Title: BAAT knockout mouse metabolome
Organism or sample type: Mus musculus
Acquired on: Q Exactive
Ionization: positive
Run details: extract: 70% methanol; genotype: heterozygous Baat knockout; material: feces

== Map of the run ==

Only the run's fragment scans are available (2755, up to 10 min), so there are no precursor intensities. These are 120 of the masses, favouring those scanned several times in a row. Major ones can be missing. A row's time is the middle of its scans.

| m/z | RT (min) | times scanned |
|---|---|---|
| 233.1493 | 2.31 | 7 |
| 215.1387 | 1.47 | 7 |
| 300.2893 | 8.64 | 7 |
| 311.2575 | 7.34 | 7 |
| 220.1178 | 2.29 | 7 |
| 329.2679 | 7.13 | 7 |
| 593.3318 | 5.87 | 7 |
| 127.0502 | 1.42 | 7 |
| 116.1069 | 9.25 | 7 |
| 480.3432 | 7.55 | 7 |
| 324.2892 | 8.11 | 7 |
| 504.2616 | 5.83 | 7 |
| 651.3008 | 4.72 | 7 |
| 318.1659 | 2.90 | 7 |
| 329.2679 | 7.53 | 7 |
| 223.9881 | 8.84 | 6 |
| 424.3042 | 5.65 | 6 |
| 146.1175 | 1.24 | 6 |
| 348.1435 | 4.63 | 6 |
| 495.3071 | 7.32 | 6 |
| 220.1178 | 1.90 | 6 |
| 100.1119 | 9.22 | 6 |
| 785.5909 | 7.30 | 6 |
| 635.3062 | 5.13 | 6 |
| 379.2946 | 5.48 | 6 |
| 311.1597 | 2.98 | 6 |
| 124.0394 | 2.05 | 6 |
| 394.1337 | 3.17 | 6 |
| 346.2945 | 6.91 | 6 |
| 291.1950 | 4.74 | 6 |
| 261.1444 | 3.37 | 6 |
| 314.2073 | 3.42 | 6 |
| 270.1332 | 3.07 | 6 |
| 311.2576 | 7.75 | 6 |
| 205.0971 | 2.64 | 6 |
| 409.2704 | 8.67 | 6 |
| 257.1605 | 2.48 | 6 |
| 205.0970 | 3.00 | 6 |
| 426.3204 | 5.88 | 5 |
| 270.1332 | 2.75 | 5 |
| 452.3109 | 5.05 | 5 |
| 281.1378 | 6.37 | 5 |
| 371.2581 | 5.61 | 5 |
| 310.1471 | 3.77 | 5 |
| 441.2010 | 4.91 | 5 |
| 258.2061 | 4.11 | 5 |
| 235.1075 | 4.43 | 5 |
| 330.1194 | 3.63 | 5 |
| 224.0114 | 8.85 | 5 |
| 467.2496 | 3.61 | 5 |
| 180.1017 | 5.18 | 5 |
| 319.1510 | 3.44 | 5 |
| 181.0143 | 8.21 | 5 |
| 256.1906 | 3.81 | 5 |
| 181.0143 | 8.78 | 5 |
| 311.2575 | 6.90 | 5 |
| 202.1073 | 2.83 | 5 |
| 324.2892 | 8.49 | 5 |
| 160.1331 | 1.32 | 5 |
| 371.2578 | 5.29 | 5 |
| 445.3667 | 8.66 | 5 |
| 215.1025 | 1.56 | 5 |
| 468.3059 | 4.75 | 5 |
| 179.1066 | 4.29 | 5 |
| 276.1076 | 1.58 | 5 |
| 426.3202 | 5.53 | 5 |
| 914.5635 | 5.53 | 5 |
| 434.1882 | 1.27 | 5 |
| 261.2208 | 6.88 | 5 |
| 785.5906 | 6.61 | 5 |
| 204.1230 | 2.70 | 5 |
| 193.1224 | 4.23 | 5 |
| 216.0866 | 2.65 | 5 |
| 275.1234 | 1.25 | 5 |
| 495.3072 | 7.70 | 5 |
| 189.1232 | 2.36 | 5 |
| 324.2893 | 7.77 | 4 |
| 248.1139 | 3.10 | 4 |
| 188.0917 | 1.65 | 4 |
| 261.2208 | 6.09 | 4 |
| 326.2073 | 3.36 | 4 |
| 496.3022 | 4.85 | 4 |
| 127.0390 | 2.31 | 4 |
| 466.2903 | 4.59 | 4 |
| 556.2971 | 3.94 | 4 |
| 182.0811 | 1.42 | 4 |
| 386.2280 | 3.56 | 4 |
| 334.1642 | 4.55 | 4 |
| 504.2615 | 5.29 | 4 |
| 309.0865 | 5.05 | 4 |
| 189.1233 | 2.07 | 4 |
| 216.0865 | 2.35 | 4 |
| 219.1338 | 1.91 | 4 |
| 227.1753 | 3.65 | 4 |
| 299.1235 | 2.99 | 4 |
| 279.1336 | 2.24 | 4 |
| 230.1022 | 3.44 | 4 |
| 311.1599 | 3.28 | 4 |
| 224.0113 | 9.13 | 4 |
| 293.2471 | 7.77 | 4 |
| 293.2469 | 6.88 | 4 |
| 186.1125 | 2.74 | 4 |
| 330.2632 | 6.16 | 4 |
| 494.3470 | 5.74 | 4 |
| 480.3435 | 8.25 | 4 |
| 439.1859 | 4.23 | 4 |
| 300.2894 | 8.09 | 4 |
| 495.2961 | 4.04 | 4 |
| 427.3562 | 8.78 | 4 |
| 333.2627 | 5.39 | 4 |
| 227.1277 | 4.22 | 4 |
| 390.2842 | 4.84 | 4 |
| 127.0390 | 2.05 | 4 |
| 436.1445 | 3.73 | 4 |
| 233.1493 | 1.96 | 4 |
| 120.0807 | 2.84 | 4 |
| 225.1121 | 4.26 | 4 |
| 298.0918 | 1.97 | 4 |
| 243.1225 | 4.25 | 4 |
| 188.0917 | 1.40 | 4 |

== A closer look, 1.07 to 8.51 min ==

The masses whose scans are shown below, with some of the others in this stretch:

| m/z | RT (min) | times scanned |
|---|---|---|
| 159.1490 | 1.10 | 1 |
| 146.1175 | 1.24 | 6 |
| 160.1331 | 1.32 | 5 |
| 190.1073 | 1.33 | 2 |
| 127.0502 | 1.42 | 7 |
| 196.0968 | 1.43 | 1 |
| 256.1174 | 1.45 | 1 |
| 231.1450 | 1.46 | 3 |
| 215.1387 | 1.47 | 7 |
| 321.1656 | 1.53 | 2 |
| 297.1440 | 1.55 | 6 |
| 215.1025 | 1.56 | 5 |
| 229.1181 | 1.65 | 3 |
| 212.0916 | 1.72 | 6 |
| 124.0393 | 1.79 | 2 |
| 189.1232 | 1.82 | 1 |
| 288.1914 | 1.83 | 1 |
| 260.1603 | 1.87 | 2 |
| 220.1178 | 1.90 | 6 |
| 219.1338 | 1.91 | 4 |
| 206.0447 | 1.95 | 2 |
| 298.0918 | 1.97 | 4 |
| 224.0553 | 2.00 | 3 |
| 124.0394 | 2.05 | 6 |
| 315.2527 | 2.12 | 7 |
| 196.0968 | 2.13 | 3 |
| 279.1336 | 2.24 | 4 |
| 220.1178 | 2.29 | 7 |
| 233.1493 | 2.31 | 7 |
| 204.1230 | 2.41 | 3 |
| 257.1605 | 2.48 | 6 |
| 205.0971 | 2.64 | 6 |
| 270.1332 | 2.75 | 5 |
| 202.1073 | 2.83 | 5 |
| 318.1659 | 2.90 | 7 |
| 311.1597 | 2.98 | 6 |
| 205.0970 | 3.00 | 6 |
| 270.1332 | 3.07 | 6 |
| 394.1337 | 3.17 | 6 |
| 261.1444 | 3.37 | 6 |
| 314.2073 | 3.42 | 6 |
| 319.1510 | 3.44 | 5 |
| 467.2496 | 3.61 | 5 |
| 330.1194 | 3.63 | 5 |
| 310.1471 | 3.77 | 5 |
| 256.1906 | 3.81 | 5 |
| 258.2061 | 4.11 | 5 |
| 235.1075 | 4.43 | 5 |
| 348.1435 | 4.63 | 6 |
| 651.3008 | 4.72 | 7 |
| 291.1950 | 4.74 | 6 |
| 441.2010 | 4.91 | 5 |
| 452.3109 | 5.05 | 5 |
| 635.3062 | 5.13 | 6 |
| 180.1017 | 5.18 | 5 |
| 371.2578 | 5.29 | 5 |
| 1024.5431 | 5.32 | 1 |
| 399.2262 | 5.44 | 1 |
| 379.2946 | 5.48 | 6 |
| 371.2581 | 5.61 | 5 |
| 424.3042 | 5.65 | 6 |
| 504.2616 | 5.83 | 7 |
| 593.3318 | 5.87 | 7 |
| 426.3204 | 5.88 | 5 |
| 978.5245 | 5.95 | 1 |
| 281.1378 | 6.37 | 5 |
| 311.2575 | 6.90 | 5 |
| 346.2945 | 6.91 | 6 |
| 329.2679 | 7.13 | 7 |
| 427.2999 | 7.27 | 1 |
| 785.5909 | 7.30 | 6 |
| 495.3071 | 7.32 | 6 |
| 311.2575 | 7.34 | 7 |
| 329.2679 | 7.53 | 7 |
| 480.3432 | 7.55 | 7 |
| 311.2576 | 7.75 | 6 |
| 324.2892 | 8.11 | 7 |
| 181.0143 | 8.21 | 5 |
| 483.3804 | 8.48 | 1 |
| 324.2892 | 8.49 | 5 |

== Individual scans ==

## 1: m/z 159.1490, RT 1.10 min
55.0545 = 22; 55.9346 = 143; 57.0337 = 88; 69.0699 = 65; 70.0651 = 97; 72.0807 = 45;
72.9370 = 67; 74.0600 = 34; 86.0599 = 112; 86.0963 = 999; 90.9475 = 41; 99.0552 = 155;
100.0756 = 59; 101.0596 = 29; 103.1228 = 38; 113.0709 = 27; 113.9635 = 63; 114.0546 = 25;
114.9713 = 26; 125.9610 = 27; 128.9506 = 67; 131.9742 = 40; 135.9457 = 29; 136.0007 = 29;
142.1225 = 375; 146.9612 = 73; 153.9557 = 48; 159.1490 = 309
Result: Level 3: C8H18N2O | [M+H]+ | C3:0 Cadaverine or isomer | CCC(=O)NCCCCCN.
Fragment ions: 159.1490 = C8H19N2O+ (precursor); 142.1225 = C8H16NO+ (NH3 lost); 103.1228 = C5H15N2+ (C3H4O lost); 100.0756 = C5H10NO+ (C3H9N lost); 86.0963 = C5H12N+ (C3H7NO lost); 86.0599 = C4H8NO+ (C4H11N lost); 74.0600 = C3H8NO+ (C5H11N lost); 72.0807 = C4H10N+ (C4H9NO lost); 69.0699 = C5H9+ (C3H10N2O lost); 57.0337 = C3H5O+

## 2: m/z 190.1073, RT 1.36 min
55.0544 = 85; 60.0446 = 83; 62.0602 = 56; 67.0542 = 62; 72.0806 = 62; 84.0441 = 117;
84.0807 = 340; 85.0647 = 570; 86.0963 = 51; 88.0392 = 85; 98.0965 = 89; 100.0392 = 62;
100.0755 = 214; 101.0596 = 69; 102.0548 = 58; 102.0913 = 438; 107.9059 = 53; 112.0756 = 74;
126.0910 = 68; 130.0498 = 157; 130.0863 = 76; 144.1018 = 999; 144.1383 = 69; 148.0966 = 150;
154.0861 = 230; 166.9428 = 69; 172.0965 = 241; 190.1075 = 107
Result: Composition C8H16NO4+; not identified further. (p = 1.00).
Fragment ions: 190.1075 = C8H16NO4+ (precursor); 172.0965 = C8H14NO3+ (H2O lost); 154.0861 = C8H12NO2+ (2 H2O lost); 148.0966 = C6H14NO3+ (C2H2O lost); 144.1018 = C7H14NO2+ (CH2O2 lost); 130.0863 = C6H12NO2+ (C2H4O2 lost); 130.0498 = C5H8NO3+ (C3H8O lost); 126.0910 = C7H12NO+ (CH2O2 + H2O lost); 112.0756 = C6H10NO+ (C2H6O3 lost); 102.0913 = C5H12NO+ (C3H4O3 lost); 102.0548 = C4H8NO2+ (C4H8O2 lost); 101.0596 = C5H9O2+ (C3H7NO2 lost); 100.0755 = C5H10NO+ (C3H6O3 lost); 100.0392 = C4H6NO2+ (C4H10O2 lost); 98.0965 = C6H12N+ (C2H4O4 lost); 88.0392 = C3H6NO2+; 86.0963 = C5H12N+; 85.0647 = C5H9O+; 84.0807 = C5H10N+; 84.0441 = C4H6NO+; 72.0806 = C4H10N+; 67.0542 = C5H7+; 62.0602 = C2H8NO+; 60.0446 = C2H6NO+; 55.0544 = C4H7+

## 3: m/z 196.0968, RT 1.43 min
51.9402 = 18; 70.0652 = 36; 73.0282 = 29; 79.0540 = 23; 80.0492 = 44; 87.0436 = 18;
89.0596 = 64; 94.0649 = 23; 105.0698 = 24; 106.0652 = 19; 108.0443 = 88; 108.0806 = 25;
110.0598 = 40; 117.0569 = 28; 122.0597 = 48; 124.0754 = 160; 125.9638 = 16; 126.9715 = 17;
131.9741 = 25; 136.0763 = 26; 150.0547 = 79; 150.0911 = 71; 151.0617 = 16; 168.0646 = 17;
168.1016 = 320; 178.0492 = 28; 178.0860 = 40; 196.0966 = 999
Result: Composition C10H14NO3+; not identified further. Possibly formed in the source. (p = 1.00).
Fragment ions: 196.0966 = C10H14NO3+ (precursor); 178.0860 = C10H12NO2+ (H2O lost); 168.1016 = C9H14NO2+ (CO lost); 168.0646 = C8H10NO3+ (C2H4 lost); 150.0911 = C9H12NO+ (CH2O2 lost); 150.0547 = C8H8NO2+ (C2H6O lost); 136.0763 = C8H10NO+ (C2H4O2 lost); 124.0754 = C7H10NO+ (C3H4O2 lost); 122.0597 = C7H8NO+ (C3H6O2 lost); 110.0598 = C6H8NO+ (C4H6O2 lost); 108.0806 = C7H10N+ (C3H4O3 lost); 108.0443 = C6H6NO+ (C4H8O2 lost); 106.0652 = C7H8N+ (C3H6O3 lost); 105.0698 = C8H9+ (C2H5NO3 lost); 94.0649 = C6H8N+; 89.0596 = C4H9O2+; 87.0436 = C4H7O2+; 80.0492 = C5H6N+; 79.0540 = C6H7+; 73.0282 = C3H5O2+; 70.0652 = C4H8N+

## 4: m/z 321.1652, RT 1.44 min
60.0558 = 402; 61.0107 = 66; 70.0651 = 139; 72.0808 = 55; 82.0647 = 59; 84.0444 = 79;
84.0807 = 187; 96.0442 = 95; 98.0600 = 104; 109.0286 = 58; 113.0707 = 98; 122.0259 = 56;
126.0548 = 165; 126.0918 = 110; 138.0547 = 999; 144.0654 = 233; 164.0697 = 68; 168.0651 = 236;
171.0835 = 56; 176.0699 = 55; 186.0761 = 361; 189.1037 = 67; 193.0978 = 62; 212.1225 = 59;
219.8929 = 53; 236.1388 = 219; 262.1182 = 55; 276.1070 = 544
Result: C13H25N2O7+; most likely C13H24N2O7 as [M+H]+. No structure assigned. (p = 0.85).
Fragment ions: 276.1070 = C11H18NO7+ (C2H7N lost); 193.0978 = C10H13N2O2+; 186.0761 = C8H12NO4+; 176.0699 = C10H10NO2+; 168.0651 = C8H10NO3+; 164.0697 = C9H10NO2+; 144.0654 = C6H10NO3+; 138.0547 = C7H8NO2+; 126.0918 = C7H12NO+; 126.0548 = C6H8NO2+; 113.0707 = C5H9N2O+; 109.0286 = C6H5O2+; 98.0600 = C5H8NO+; 96.0442 = C5H6NO+; 84.0807 = C5H10N+; 84.0444 = C4H6NO+; 82.0647 = C5H8N+; 72.0808 = C4H10N+; 70.0651 = C4H8N+

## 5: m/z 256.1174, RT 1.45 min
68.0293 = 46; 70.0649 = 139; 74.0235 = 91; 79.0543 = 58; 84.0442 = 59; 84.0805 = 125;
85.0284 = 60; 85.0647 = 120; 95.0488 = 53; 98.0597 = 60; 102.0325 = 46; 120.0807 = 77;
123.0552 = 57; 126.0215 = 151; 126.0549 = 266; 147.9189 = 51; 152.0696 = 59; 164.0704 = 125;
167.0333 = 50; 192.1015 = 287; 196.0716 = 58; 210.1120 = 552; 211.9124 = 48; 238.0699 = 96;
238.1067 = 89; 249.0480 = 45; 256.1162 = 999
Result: C12H18NO5+; most likely C12H17NO5 as [M+H]+. No structure assigned. (p = 0.82).
Fragment ions: 256.1162 = C12H18NO5+ (precursor); 238.1067 = C12H16NO4+ (H2O lost); 210.1120 = C11H16NO3+ (CH2O2 lost); 192.1015 = C11H14NO2+ (CH2O2 + H2O lost); 167.0333 = C8H7O4+ (C4H11NO lost); 164.0704 = C9H10NO2+ (C3H8O3 lost); 152.0696 = C8H10NO2+; 126.0549 = C6H8NO2+; 120.0807 = C8H10N+; 98.0597 = C5H8NO+; 95.0488 = C6H7O+; 85.0647 = C5H9O+; 85.0284 = C4H5O2+; 84.0805 = C5H10N+; 84.0442 = C4H6NO+; 79.0543 = C6H7+; 74.0235 = C2H4NO2+; 70.0649 = C4H8N+

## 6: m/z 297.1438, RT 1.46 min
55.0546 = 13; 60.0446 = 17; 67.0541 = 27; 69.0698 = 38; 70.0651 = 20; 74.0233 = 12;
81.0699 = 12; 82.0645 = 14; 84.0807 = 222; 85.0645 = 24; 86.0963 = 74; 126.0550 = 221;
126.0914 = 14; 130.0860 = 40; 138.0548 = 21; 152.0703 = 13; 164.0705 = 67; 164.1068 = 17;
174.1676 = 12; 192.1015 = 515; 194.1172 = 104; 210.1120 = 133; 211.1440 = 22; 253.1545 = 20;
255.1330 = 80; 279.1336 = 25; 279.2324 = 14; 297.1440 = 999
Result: C14H21N2O5+; most likely C14H20N2O5 as [M+H]+. No structure assigned. (p = 0.97).
Structure candidates for C14H20N2O5 [M+H]+, most likely first: CC(=O)NC(CCCCn1cc(O)c(=O)cc1C)C(=O)O (in silico): 0.07; CC(=O)NC(CCCCn1ccc(=O)c(O)c1C)C(=O)O (in silico): 0.05; CC(=O)NC(CCCCNCC(=O)c1ccco1)C(=O)O (in silico): 0.04; other: 0.84
Fragment ions: 297.1440 = C14H21N2O5+ (precursor); 279.1336 = C14H19N2O4+ (H2O lost); 255.1330 = C12H19N2O4+ (C2H2O lost); 211.1440 = C11H19N2O2+ (C3H2O3 lost); 210.1120 = C11H16NO3+ (C3H5NO2 lost); 194.1172 = C11H16NO2+; 192.1015 = C11H14NO2+; 164.0705 = C9H10NO2+; 138.0548 = C7H8NO2+; 130.0860 = C6H12NO2+; 126.0550 = C6H8NO2+; 86.0963 = C5H12N+; 85.0645 = C5H9O+; 84.0807 = C5H10N+; 69.0698 = C5H9+; 67.0541 = C5H7+

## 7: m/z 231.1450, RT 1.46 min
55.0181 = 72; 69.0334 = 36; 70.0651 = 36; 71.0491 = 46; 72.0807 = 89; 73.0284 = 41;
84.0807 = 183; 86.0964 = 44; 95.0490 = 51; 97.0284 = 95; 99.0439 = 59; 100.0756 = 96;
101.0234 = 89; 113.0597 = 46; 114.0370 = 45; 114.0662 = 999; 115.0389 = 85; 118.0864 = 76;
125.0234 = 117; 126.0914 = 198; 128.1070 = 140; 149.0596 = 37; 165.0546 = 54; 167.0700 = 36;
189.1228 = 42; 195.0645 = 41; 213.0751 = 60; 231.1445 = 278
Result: C9H19N4O3+; most likely C9H18N4O3 as [M+H]+. No structure assigned. (p = 0.98).
Fragment ions: 231.1445 = C9H19N4O3+ (precursor); 189.1228 = C8H17N2O3+ (CH2N2 lost); 128.1070 = C7H14NO+; 126.0914 = C7H12NO+; 125.0234 = C6H5O3+; 118.0864 = C5H12NO2+; 115.0389 = C5H7O3+; 114.0662 = C4H8N3O+; 113.0597 = C6H9O2+; 101.0234 = C4H5O3+; 100.0756 = C5H10NO+; 99.0439 = C5H7O2+; 97.0284 = C5H5O2+; 95.0490 = C6H7O+; 86.0964 = C5H12N+; 84.0807 = C5H10N+; 73.0284 = C3H5O2+; 72.0807 = C4H10N+; 71.0491 = C4H7O+; 55.0181 = C3H3O+

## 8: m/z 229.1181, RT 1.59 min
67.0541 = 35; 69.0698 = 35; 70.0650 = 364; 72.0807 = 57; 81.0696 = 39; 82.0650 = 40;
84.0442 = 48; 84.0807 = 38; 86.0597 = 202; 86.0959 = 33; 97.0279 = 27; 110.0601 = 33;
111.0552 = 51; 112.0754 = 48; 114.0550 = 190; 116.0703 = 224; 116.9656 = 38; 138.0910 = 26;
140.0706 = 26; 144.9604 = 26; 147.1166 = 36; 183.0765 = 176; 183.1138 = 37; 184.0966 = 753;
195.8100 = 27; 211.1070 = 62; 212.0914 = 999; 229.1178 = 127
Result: C10H17N2O4+; most likely C10H16N2O4 as [M+H]+. No structure assigned. (p = 0.96).
Structure candidates for C10H16N2O4 [M+H]+, most likely first: NC(=O)CCCC(=O)N1CCCC1C(=O)O (in silico): 0.21; other: 0.79
Fragment ions: 229.1178 = C10H17N2O4+ (precursor); 212.0914 = C10H14NO4+ (NH3 lost); 211.1070 = C10H15N2O3+ (H2O lost); 184.0966 = C9H14NO3+ (CH3NO lost); 183.0765 = C8H11N2O3+ (C2H6O lost); 116.0703 = C5H10NO2+; 114.0550 = C5H8NO2+; 112.0754 = C6H10NO+; 111.0552 = C5H7N2O+; 86.0597 = C4H8NO+; 84.0442 = C4H6NO+; 82.0650 = C5H8N+; 72.0807 = C4H10N+; 70.0650 = C4H8N+

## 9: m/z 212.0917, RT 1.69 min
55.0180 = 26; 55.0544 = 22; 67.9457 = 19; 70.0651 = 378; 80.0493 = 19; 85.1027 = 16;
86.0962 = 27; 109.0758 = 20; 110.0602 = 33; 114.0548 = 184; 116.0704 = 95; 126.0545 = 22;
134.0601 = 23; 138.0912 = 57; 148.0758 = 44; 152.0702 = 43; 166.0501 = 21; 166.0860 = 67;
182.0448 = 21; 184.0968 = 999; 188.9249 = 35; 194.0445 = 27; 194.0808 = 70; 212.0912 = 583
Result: Composition C10H14NO4+; not identified further. (p = 0.99). Likely class: Carboxylic acids and derivatives.
Fragment ions: 212.0912 = C10H14NO4+ (precursor); 194.0808 = C10H12NO3+ (H2O lost); 184.0968 = C9H14NO3+ (CO lost); 166.0860 = C9H12NO2+ (CH2O2 lost); 152.0702 = C8H10NO2+ (C2H4O2 lost); 148.0758 = C9H10NO+ (CH2O2 + H2O lost); 138.0912 = C8H12NO+ (C2H2O3 lost); 116.0704 = C5H10NO2+ (C5H4O2 lost); 114.0548 = C5H8NO2+ (C5H6O2 lost); 70.0651 = C4H8N+

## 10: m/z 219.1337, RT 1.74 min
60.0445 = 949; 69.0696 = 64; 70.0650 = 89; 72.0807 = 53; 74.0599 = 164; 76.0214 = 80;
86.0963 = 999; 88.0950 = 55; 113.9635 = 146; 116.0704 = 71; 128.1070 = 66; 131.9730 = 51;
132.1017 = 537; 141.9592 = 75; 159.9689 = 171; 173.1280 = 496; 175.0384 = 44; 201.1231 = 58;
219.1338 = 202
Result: Level 3: C9H18N2O4 | [M+H]+ | Serylleucine or isomer | CC(C)CC(NC(=O)C(N)CO)C(=O)O The isomer Ser-Ile (CCC(C)C(NC(=O)C(N)CO)C(=O)O) fits about as well.
Fragment ions: 219.1338 = C9H19N2O4+ (precursor); 201.1231 = C9H17N2O3+ (H2O lost); 173.1280 = C8H17N2O2+ (CH2O2 lost); 132.1017 = C6H14NO2+ (C3H5NO2 lost); 128.1070 = C7H14NO+ (C2H5NO3 lost); 86.0963 = C5H12N+; 74.0599 = C3H8NO+; 72.0807 = C4H10N+; 70.0650 = C4H8N+; 69.0696 = C5H9+; 60.0445 = C2H6NO+

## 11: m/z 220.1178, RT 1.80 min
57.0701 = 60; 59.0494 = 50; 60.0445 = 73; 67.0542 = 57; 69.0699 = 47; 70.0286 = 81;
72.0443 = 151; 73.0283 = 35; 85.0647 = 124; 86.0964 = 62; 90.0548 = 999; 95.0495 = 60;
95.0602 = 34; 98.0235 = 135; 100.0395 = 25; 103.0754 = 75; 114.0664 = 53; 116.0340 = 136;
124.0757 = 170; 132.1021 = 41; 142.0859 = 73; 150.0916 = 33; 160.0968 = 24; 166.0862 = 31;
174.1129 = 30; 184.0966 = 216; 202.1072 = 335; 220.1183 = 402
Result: Level 2: pantothenic acid | C9H17NO5 | [M+H]+ | CC(C)(CO)C(O)C(=O)NCCC(=O)O.
Fragment ions: 220.1183 = C9H18NO5+ (precursor); 202.1072 = C9H16NO4+ (H2O lost); 184.0966 = C9H14NO3+ (2 H2O lost); 174.1129 = C8H16NO3+ (CH2O2 lost); 166.0862 = C9H12NO2+ (3 H2O lost); 160.0968 = C7H14NO3+ (*CNC(=O)C(O)C(C)(C)CO); 142.0859 = C7H12NO2+ (C2H6O3 lost); 124.0757 = C7H10NO+; 116.0340 = C4H6NO3+ (*C(=O)NCCC(=O)O); 103.0754 = C5H11O2+ (*C(O)C(C)(C)CO); 100.0395 = C4H6NO2+; 98.0235 = C4H4NO2+; 95.0495 = C6H7O+; 90.0548 = C3H8NO2+; 86.0964 = C5H12N+; 85.0647 = C5H9O+; 73.0283 = C3H5O2+; 72.0443 = C3H6NO+; 70.0286 = C3H4NO+; 69.0699 = C5H9+; 67.0542 = C5H7+; 59.0494 = C3H7O+; 57.0701 = C4H9+

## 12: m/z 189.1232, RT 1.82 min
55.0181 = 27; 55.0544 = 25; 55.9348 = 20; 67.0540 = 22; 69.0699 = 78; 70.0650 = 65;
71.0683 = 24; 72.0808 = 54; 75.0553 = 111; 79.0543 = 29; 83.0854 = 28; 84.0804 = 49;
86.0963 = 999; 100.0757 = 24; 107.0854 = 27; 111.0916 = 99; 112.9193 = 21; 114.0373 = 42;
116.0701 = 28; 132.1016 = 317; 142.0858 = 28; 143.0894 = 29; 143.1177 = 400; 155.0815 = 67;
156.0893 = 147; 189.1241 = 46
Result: C8H17N2O3+; most likely C8H16N2O3 as [M+H]+. No structure assigned. (p = 0.96). Likely class: Carboxylic acids and derivatives.
Structure candidates for C8H16N2O3 [M+H]+, most likely first: Gly-Ile, CCC(C)C(NC(=O)CN)C(=O)O: 0.15; Gly-Leu, CC(C)CC(NC(=O)CN)C(=O)O: 0.12; other: 0.73
Fragment ions: 189.1241 = C8H17N2O3+ (precursor); 155.0815 = C7H11N2O2+; 143.1177 = C7H15N2O+ (CH2O2 lost); 132.1016 = C6H14NO2+ (C2H3NO lost); 111.0916 = C6H11N2+ (C2H6O3 lost); 86.0963 = C5H12N+; 84.0804 = C5H10N+; 75.0553 = C2H7N2O+; 72.0808 = C4H10N+; 70.0650 = C4H8N+; 69.0699 = C5H9+

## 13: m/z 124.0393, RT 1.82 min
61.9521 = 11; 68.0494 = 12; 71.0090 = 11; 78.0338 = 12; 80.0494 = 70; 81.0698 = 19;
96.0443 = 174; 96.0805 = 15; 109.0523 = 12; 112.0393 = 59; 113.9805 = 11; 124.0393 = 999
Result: Composition C6H6NO2+; not identified further. (p = 1.00).
Fragment ions: 124.0393 = C6H6NO2+ (precursor); 96.0443 = C5H6NO+ (CO lost); 80.0494 = C5H6N+ (CO2 lost); 78.0338 = C5H4N+ (CH2O2 lost); 68.0494 = C4H6N+ (C2O2 lost)

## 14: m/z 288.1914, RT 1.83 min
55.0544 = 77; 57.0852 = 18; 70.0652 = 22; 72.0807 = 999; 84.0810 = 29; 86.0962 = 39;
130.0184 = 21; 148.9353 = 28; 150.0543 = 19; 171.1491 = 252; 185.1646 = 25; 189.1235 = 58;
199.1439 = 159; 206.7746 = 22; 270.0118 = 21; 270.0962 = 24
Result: C13H26N3O4+; most likely C13H25N3O4 as [M+H]+. No structure assigned. (p = 1.00). Likely class: Polypeptides.
Structure candidates for C13H25N3O4 [M+H]+, most likely first: Val-Val-Ala, CC(NC(=O)C(NC(=O)C(N)C(C)C)C(C)C)C(=O)O: 0.27; Val-Ala-Val, CC(NC(=O)C(N)C(C)C)C(=O)NC(C(=O)O)C(C)C: 0.07; other: 0.66
Fragment ions: 199.1439 = C10H19N2O2+ (C3H7NO2 lost); 189.1235 = C8H17N2O3+ (C5H9NO lost); 171.1491 = C9H19N2O+; 72.0807 = C4H10N+; 55.0544 = C4H7+

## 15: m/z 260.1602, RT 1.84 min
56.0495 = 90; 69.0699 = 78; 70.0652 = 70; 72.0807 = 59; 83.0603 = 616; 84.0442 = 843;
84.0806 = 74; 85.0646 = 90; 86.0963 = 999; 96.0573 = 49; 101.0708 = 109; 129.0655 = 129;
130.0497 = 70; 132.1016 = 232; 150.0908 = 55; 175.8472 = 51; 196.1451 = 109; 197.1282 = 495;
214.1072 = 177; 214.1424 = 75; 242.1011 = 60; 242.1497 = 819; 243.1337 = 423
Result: C11H22N3O4+; most likely C11H21N3O4 as [M+H]+. No structure assigned. (p = 0.96). Likely class: Carboxylic acids and derivatives.
Structure candidates for C11H21N3O4 [M+H]+, most likely first: Gln-Ile, CCC(C)C(NC(=O)C(N)CCC(N)=O)C(=O)O: 0.10; Gln-Leu, CC(C)CC(NC(=O)C(N)CCC(N)=O)C(=O)O: 0.06; other: 0.84
Fragment ions: 243.1337 = C11H19N2O4+ (NH3 lost); 242.1497 = C11H20N3O3+ (H2O lost); 214.1072 = C10H16NO4+ (CH6N2 lost); 197.1282 = C10H17N2O2+ (CH5NO2 lost); 196.1451 = C10H18N3O+ (CH2O2 + H2O lost); 150.0908 = C9H12NO+; 132.1016 = C6H14NO2+; 130.0497 = C5H8NO3+; 129.0655 = C5H9N2O2+; 101.0708 = C4H9N2O+; 86.0963 = C5H12N+; 84.0806 = C5H10N+; 84.0442 = C4H6NO+; 83.0603 = C4H7N2+; 72.0807 = C4H10N+; 70.0652 = C4H8N+; 69.0699 = C5H9+; 56.0495 = C3H6N+

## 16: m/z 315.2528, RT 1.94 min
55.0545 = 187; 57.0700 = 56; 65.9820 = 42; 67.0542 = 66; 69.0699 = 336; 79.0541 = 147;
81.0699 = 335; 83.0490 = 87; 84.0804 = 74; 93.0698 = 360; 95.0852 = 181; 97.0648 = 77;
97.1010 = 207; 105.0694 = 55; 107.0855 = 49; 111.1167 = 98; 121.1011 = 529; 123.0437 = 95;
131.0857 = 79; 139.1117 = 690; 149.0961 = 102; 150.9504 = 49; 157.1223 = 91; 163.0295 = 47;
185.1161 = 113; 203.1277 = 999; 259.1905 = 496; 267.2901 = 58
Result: [M+H]+, C18H34O4, CCCCOC(=O)CCCCCCCCC(=O)OCCCC, Dibutyl sebacate [level 2].
Fragment ions: 259.1905 = C14H27O4+ (*OC(=O)CCCCCCCCC(=O)OCCCC); 203.1277 = C10H19O4+; 185.1161 = C10H17O3+; 157.1223 = C9H17O2+ (*CCCCC(=O)OCCCC); 149.0961 = C10H13O+; 139.1117 = C9H15O+; 131.0857 = C10H11+; 121.1011 = C9H13+; 111.1167 = C8H15+; 107.0855 = C8H11+; 97.1010 = C7H13+; 97.0648 = C6H9O+; 95.0852 = C7H11+; 93.0698 = C7H9+; 83.0490 = C5H7O+; 81.0699 = C6H9+; 79.0541 = C6H7+; 69.0699 = C5H9+; 67.0542 = C5H7+; 57.0700 = C4H9+ (*CCCC); 55.0545 = C4H7+

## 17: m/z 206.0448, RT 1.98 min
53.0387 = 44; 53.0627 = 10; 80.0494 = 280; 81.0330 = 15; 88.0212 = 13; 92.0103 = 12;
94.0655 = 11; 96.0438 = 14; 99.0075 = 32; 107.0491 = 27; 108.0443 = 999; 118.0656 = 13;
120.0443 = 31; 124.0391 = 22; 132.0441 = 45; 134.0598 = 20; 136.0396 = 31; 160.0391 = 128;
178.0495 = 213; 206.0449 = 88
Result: Composition C10H8NO4+; not identified further. (p = 0.99).
Fragment ions: 206.0449 = C10H8NO4+ (precursor); 178.0495 = C9H8NO3+ (CO lost); 160.0391 = C9H6NO2+ (CH2O2 lost); 132.0441 = C8H6NO+ (C2H2O3 lost); 108.0443 = C6H6NO+ (C4H2O3 lost); 53.0387 = C4H5+

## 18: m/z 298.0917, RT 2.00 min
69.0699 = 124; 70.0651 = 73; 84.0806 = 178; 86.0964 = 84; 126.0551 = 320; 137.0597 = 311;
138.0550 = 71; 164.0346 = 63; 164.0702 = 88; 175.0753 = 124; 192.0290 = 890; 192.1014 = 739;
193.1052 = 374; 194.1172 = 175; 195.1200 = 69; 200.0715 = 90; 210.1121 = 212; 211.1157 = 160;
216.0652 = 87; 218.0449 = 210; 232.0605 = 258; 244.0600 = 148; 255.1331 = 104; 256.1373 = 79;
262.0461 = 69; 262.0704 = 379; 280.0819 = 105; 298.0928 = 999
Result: Best ion formula, uncertain: C13H16NO7+. (p = 0.80).
Fragment ions: 298.0928 = C13H16NO7+ (precursor); 280.0819 = C13H14NO6+ (H2O lost); 262.0704 = C13H12NO5+ (2 H2O lost); 244.0600 = C13H10NO4+ (3 H2O lost); 232.0605 = C12H10NO4+; 218.0449 = C11H8NO4+; 216.0652 = C12H10NO3+; 210.1121 = C11H16NO3+ (C2O4 lost); 192.1014 = C11H14NO2+; 192.0290 = C9H6NO4+; 175.0753 = C11H11O2+; 164.0702 = C9H10NO2+; 164.0346 = C8H6NO3+; 138.0550 = C7H8NO2+; 137.0597 = C8H9O2+; 126.0551 = C6H8NO2+; 86.0964 = C5H12N+; 84.0806 = C5H10N+; 70.0651 = C4H8N+; 69.0699 = C5H9+

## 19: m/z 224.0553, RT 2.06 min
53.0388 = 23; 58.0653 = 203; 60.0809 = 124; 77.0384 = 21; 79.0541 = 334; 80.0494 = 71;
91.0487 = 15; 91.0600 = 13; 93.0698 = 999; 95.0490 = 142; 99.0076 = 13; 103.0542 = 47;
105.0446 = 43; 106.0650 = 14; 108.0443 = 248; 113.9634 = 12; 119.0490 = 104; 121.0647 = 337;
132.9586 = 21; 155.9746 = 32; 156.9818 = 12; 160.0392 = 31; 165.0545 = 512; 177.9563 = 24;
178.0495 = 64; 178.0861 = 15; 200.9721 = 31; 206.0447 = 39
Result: Best ion formula, uncertain: C10H10NO5+. Another ion of the same compound would help confirm this. (p = 0.86).
Fragment ions: 178.0495 = C9H8NO3+ (CH2O2 lost); 165.0545 = C9H9O3+ (CHNO2 lost); 121.0647 = C8H9O+; 119.0490 = C8H7O+; 108.0443 = C6H6NO+; 103.0542 = C8H7+; 95.0490 = C6H7O+; 93.0698 = C7H9+; 80.0494 = C5H6N+; 79.0541 = C6H7+

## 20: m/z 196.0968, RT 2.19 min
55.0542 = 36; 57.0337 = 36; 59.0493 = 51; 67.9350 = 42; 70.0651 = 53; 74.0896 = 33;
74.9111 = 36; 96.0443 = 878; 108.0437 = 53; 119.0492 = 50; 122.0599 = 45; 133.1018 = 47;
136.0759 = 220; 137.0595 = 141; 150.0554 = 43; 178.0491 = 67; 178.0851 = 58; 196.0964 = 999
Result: Composition C10H14NO3+; not identified further. (p = 0.99).
Fragment ions: 196.0964 = C10H14NO3+ (precursor); 178.0851 = C10H12NO2+ (H2O lost); 150.0554 = C8H8NO2+ (C2H6O lost); 137.0595 = C8H9O2+ (C2H5NO lost); 136.0759 = C8H10NO+ (C2H4O2 lost); 122.0599 = C7H8NO+ (C3H6O2 lost); 119.0492 = C8H7O+ (C2H7NO2 lost); 108.0437 = C6H6NO+ (C4H8O2 lost); 96.0443 = C5H6NO+; 70.0651 = C4H8N+; 59.0493 = C3H7O+; 57.0337 = C3H5O+; 55.0542 = C4H7+

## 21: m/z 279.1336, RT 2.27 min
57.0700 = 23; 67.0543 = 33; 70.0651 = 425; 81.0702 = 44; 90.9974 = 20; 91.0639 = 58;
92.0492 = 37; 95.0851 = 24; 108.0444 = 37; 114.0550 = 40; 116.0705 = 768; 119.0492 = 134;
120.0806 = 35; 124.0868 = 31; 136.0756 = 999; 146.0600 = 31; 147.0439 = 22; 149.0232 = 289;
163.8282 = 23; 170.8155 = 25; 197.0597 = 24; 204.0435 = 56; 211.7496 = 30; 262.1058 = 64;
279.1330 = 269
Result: Formula C14H18N2O4, ion [M+H]+. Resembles tyrosyl-proline (NC(Cc1ccc(O)cc1)C(=O)N1CCCC1C(=O)O) but not peak for peak; possibly an isomer.
Fragment ions: 279.1330 = C14H19N2O4+ (precursor); 262.1058 = C14H16NO4+ (NH3 lost); 147.0439 = C9H7O2+; 136.0756 = C8H10NO+; 119.0492 = C8H7O+; 116.0705 = C5H10NO2+; 114.0550 = C5H8NO2+; 70.0651 = C4H8N+

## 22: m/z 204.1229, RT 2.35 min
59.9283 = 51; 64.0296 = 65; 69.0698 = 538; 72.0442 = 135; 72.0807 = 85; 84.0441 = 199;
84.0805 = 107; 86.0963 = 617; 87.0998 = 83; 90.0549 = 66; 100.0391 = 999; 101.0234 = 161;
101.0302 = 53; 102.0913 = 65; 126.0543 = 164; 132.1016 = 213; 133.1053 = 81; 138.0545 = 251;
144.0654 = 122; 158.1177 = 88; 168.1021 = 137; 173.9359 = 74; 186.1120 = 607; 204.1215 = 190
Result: Composition C9H18NO4+; not identified further. (p = 1.00). Likely class: Fatty Acyls.
Fragment ions: 204.1215 = C9H18NO4+ (precursor); 186.1120 = C9H16NO3+ (H2O lost); 168.1021 = C9H14NO2+ (2 H2O lost); 158.1177 = C8H16NO2+ (CH2O2 lost); 144.0654 = C6H10NO3+ (C3H8O lost); 138.0545 = C7H8NO2+; 132.1016 = C6H14NO2+ (C3H4O2 lost); 126.0543 = C6H8NO2+; 102.0913 = C5H12NO+; 101.0234 = C4H5O3+; 100.0391 = C4H6NO2+; 90.0549 = C3H8NO2+; 86.0963 = C5H12N+; 84.0805 = C5H10N+; 84.0441 = C4H6NO+; 72.0807 = C4H10N+; 72.0442 = C3H6NO+; 69.0698 = C5H9+

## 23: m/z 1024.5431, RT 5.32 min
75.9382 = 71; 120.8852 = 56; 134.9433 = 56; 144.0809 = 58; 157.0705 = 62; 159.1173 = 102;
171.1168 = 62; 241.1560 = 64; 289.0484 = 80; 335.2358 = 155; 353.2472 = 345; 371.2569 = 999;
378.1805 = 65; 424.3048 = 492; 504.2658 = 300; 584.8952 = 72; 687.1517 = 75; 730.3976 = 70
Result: Fragments with one fitting formula: 171.1168 C13H15+, 159.1173 C12H15+, 144.0809 C10H10N+. No formula scored well. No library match.

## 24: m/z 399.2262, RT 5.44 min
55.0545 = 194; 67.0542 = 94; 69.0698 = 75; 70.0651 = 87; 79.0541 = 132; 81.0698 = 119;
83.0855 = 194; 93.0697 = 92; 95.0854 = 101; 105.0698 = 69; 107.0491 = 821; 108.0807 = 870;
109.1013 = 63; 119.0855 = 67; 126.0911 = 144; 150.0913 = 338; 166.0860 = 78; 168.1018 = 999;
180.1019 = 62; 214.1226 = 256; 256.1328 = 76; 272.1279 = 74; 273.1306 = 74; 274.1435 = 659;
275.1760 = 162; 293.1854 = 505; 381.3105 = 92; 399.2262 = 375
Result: C23H31N2O4+; most likely C23H30N2O4 as [M+H]+. No structure assigned. (p = 0.79).
Fragment ions: 399.2262 = C23H31N2O4+ (precursor); 293.1854 = C16H25N2O3+; 275.1760 = C16H23N2O2+; 274.1435 = C16H20NO3+; 272.1279 = C16H18NO3+; 256.1328 = C16H18NO2+; 214.1226 = C14H16NO+; 180.1019 = C10H14NO2+; 168.1018 = C9H14NO2+; 166.0860 = C9H12NO2+; 150.0913 = C9H12NO+; 126.0911 = C7H12NO+; 119.0855 = C9H11+; 109.1013 = C8H13+; 108.0807 = C7H10N+; 107.0491 = C7H7O+; 105.0698 = C8H9+; 95.0854 = C7H11+; 93.0697 = C7H9+; 83.0855 = C6H11+; 81.0698 = C6H9+; 79.0541 = C6H7+; 70.0651 = C4H8N+; 69.0698 = C5H9+; 67.0542 = C5H7+; 55.0545 = C4H7+

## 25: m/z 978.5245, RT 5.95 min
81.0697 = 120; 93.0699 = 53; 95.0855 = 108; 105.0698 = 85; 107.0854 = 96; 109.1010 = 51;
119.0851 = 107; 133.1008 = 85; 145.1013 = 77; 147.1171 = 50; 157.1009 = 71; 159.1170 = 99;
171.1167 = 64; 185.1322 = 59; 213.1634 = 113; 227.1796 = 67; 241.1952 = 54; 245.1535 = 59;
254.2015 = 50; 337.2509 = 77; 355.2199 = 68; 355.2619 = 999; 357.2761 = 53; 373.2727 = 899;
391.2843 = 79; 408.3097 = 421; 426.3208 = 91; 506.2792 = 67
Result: Best ion formula, uncertain: C47H80NO20+. (p = 0.53).
Fragment ions: 506.2792 = C20H44NO13+; 426.3208 = C24H44NO5+; 408.3097 = C24H42NO4+; 391.2843 = C24H39O4+; 373.2727 = C24H37O3+; 355.2619 = C24H35O2+; 337.2509 = C24H33O+; 245.1535 = C16H21O2+; 241.1952 = C18H25+; 227.1796 = C17H23+; 213.1634 = C16H21+; 185.1322 = C14H17+; 171.1167 = C13H15+; 159.1170 = C12H15+; 157.1009 = C12H13+; 147.1171 = C11H15+; 145.1013 = C11H13+; 133.1008 = C10H13+; 119.0851 = C9H11+; 109.1010 = C8H13+; 107.0854 = C8H11+; 105.0698 = C8H9+; 95.0855 = C7H11+; 93.0699 = C7H9+; 81.0697 = C6H9+

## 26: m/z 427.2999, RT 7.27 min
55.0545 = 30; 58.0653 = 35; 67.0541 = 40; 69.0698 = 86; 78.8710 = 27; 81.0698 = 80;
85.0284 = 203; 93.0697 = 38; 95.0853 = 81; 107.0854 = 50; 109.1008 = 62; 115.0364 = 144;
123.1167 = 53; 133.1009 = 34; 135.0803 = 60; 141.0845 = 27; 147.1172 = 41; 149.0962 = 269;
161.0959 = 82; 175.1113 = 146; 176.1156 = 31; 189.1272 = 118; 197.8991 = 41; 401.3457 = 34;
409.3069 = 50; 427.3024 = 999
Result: Fragments with one fitting formula: 149.0962 C10H13O+, 147.1172 C11H15+, 135.0803 C9H11O+, 133.1009 C10H13+, 123.1167 C9H15+, 109.1008 C8H13+, 107.0854 C8H11+, 95.0853 C7H11+, 93.0697 C7H9+, 85.0284 C4H5O2+, 81.0698 C6H9+, 69.0698 C5H9+, 67.0541 C5H7+, 58.0653 C3H8N+, 55.0545 C4H7+. No formula scored well. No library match.

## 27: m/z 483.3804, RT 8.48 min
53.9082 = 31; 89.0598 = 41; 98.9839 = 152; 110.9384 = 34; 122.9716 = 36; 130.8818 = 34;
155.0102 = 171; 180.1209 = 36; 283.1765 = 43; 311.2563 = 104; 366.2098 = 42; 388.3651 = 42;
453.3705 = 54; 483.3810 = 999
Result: Precursor loses CH2O to 453.3705. Fragments with one fitting formula: 89.0598 C4H9O2+. Often a marker: 89.0598 (polyethylene glycol unit); isomers are possible. No formula scored well. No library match.

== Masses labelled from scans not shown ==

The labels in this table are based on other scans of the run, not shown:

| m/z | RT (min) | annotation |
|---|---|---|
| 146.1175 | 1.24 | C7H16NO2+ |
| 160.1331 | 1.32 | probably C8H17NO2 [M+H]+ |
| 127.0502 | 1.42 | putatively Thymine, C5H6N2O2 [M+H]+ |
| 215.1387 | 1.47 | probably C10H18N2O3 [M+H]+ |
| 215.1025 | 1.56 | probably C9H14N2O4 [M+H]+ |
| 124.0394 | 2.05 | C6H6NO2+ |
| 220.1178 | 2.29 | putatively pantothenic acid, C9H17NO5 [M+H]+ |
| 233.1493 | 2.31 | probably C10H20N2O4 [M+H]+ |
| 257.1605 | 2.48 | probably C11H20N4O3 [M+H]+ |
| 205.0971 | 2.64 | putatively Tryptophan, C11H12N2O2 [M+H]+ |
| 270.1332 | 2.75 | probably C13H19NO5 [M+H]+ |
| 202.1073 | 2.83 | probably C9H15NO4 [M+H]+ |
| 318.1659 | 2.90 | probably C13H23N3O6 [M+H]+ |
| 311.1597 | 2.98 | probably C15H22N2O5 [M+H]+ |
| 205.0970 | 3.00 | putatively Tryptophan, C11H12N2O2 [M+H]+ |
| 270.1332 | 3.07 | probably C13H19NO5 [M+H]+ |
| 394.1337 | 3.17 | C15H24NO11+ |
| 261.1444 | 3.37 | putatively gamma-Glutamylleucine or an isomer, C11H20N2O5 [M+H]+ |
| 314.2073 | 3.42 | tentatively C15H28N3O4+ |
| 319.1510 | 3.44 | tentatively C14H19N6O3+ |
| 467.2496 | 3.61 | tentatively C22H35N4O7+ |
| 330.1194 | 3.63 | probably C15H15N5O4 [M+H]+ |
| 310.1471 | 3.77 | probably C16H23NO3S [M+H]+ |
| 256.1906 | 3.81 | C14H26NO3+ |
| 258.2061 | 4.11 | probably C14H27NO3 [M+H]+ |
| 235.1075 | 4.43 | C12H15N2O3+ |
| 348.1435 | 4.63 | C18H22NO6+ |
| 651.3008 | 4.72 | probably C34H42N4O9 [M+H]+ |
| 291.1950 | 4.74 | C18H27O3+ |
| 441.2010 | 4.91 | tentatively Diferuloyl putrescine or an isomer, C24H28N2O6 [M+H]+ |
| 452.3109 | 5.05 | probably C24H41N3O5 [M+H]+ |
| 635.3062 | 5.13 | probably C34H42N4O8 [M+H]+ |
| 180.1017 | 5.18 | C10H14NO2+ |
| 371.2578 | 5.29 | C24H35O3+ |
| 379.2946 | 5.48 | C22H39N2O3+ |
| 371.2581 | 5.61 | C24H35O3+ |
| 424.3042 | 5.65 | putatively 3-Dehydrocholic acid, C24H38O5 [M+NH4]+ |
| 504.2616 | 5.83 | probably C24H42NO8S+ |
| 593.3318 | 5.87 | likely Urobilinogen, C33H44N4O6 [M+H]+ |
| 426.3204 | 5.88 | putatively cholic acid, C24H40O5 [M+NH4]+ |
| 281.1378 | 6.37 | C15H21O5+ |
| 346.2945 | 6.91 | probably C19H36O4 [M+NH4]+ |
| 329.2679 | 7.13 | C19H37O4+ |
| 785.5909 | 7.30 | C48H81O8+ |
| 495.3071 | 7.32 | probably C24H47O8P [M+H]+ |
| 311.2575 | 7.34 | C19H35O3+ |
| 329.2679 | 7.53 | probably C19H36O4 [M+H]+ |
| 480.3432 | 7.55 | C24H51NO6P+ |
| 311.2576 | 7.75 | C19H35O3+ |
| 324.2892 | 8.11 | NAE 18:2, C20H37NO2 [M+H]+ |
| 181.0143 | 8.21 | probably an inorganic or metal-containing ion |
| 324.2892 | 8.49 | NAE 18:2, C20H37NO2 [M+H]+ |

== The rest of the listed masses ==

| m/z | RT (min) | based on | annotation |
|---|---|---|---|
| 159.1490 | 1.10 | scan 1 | tentatively C3:0 Cadaverine or an isomer, C8H18N2O [M+H]+ |
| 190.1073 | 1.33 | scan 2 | C8H16NO4+ |
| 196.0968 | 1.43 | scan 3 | C10H14NO3+ |
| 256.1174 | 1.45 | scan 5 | probably C12H17NO5 [M+H]+ |
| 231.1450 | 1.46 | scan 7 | probably C9H18N4O3 [M+H]+ |
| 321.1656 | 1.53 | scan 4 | probably C13H24N2O7 [M+H]+ |
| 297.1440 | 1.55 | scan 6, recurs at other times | probably C14H20N2O5 [M+H]+ (perhaps background, or a peak's tail) |
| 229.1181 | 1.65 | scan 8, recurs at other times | probably C10H16N2O4 [M+H]+ (perhaps background, or a peak's tail) |
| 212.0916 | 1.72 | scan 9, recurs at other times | C10H14NO4+ (perhaps background, or a peak's tail) |
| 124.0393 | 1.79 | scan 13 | C6H6NO2+ |
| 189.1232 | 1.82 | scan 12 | probably C8H16N2O3 [M+H]+ |
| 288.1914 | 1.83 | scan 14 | probably C13H25N3O4 [M+H]+ |
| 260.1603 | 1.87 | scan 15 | probably C11H21N3O4 [M+H]+ |
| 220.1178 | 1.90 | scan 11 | putatively pantothenic acid, C9H17NO5 [M+H]+ |
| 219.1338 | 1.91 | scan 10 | tentatively Serylleucine or an isomer, C9H18N2O4 [M+H]+ |
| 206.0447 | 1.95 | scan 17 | C10H8NO4+ |
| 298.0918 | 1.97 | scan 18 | tentatively C13H16NO7+ |
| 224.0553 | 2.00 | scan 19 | tentatively C10H10NO5+ |
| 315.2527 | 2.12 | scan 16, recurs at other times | putatively Dibutyl sebacate, C18H34O4 [M+H]+, usually a lab contaminant (perhaps background, or a peak's tail) |
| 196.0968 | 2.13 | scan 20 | C10H14NO3+ |
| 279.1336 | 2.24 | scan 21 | tentatively tyrosyl-proline or an isomer, C14H18N2O4 [M+H]+ |
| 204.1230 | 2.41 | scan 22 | C9H18NO4+ |
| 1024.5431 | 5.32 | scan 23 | unknown |
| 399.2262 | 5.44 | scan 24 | probably C23H30N2O4 [M+H]+ |
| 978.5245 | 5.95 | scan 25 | tentatively C47H80NO20+ |
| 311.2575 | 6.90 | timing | probably [M+H-H2O]+ of the molecule that gives 346.2945 (C19H36O4) |
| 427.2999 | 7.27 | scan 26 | unknown |
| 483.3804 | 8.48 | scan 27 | unknown |

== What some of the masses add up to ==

- At 6.91 min, 2 masses probably come from one molecule, C19H36O4: 346.2945 [M+NH4]+ and 311.2575 [M+H-H2O]+.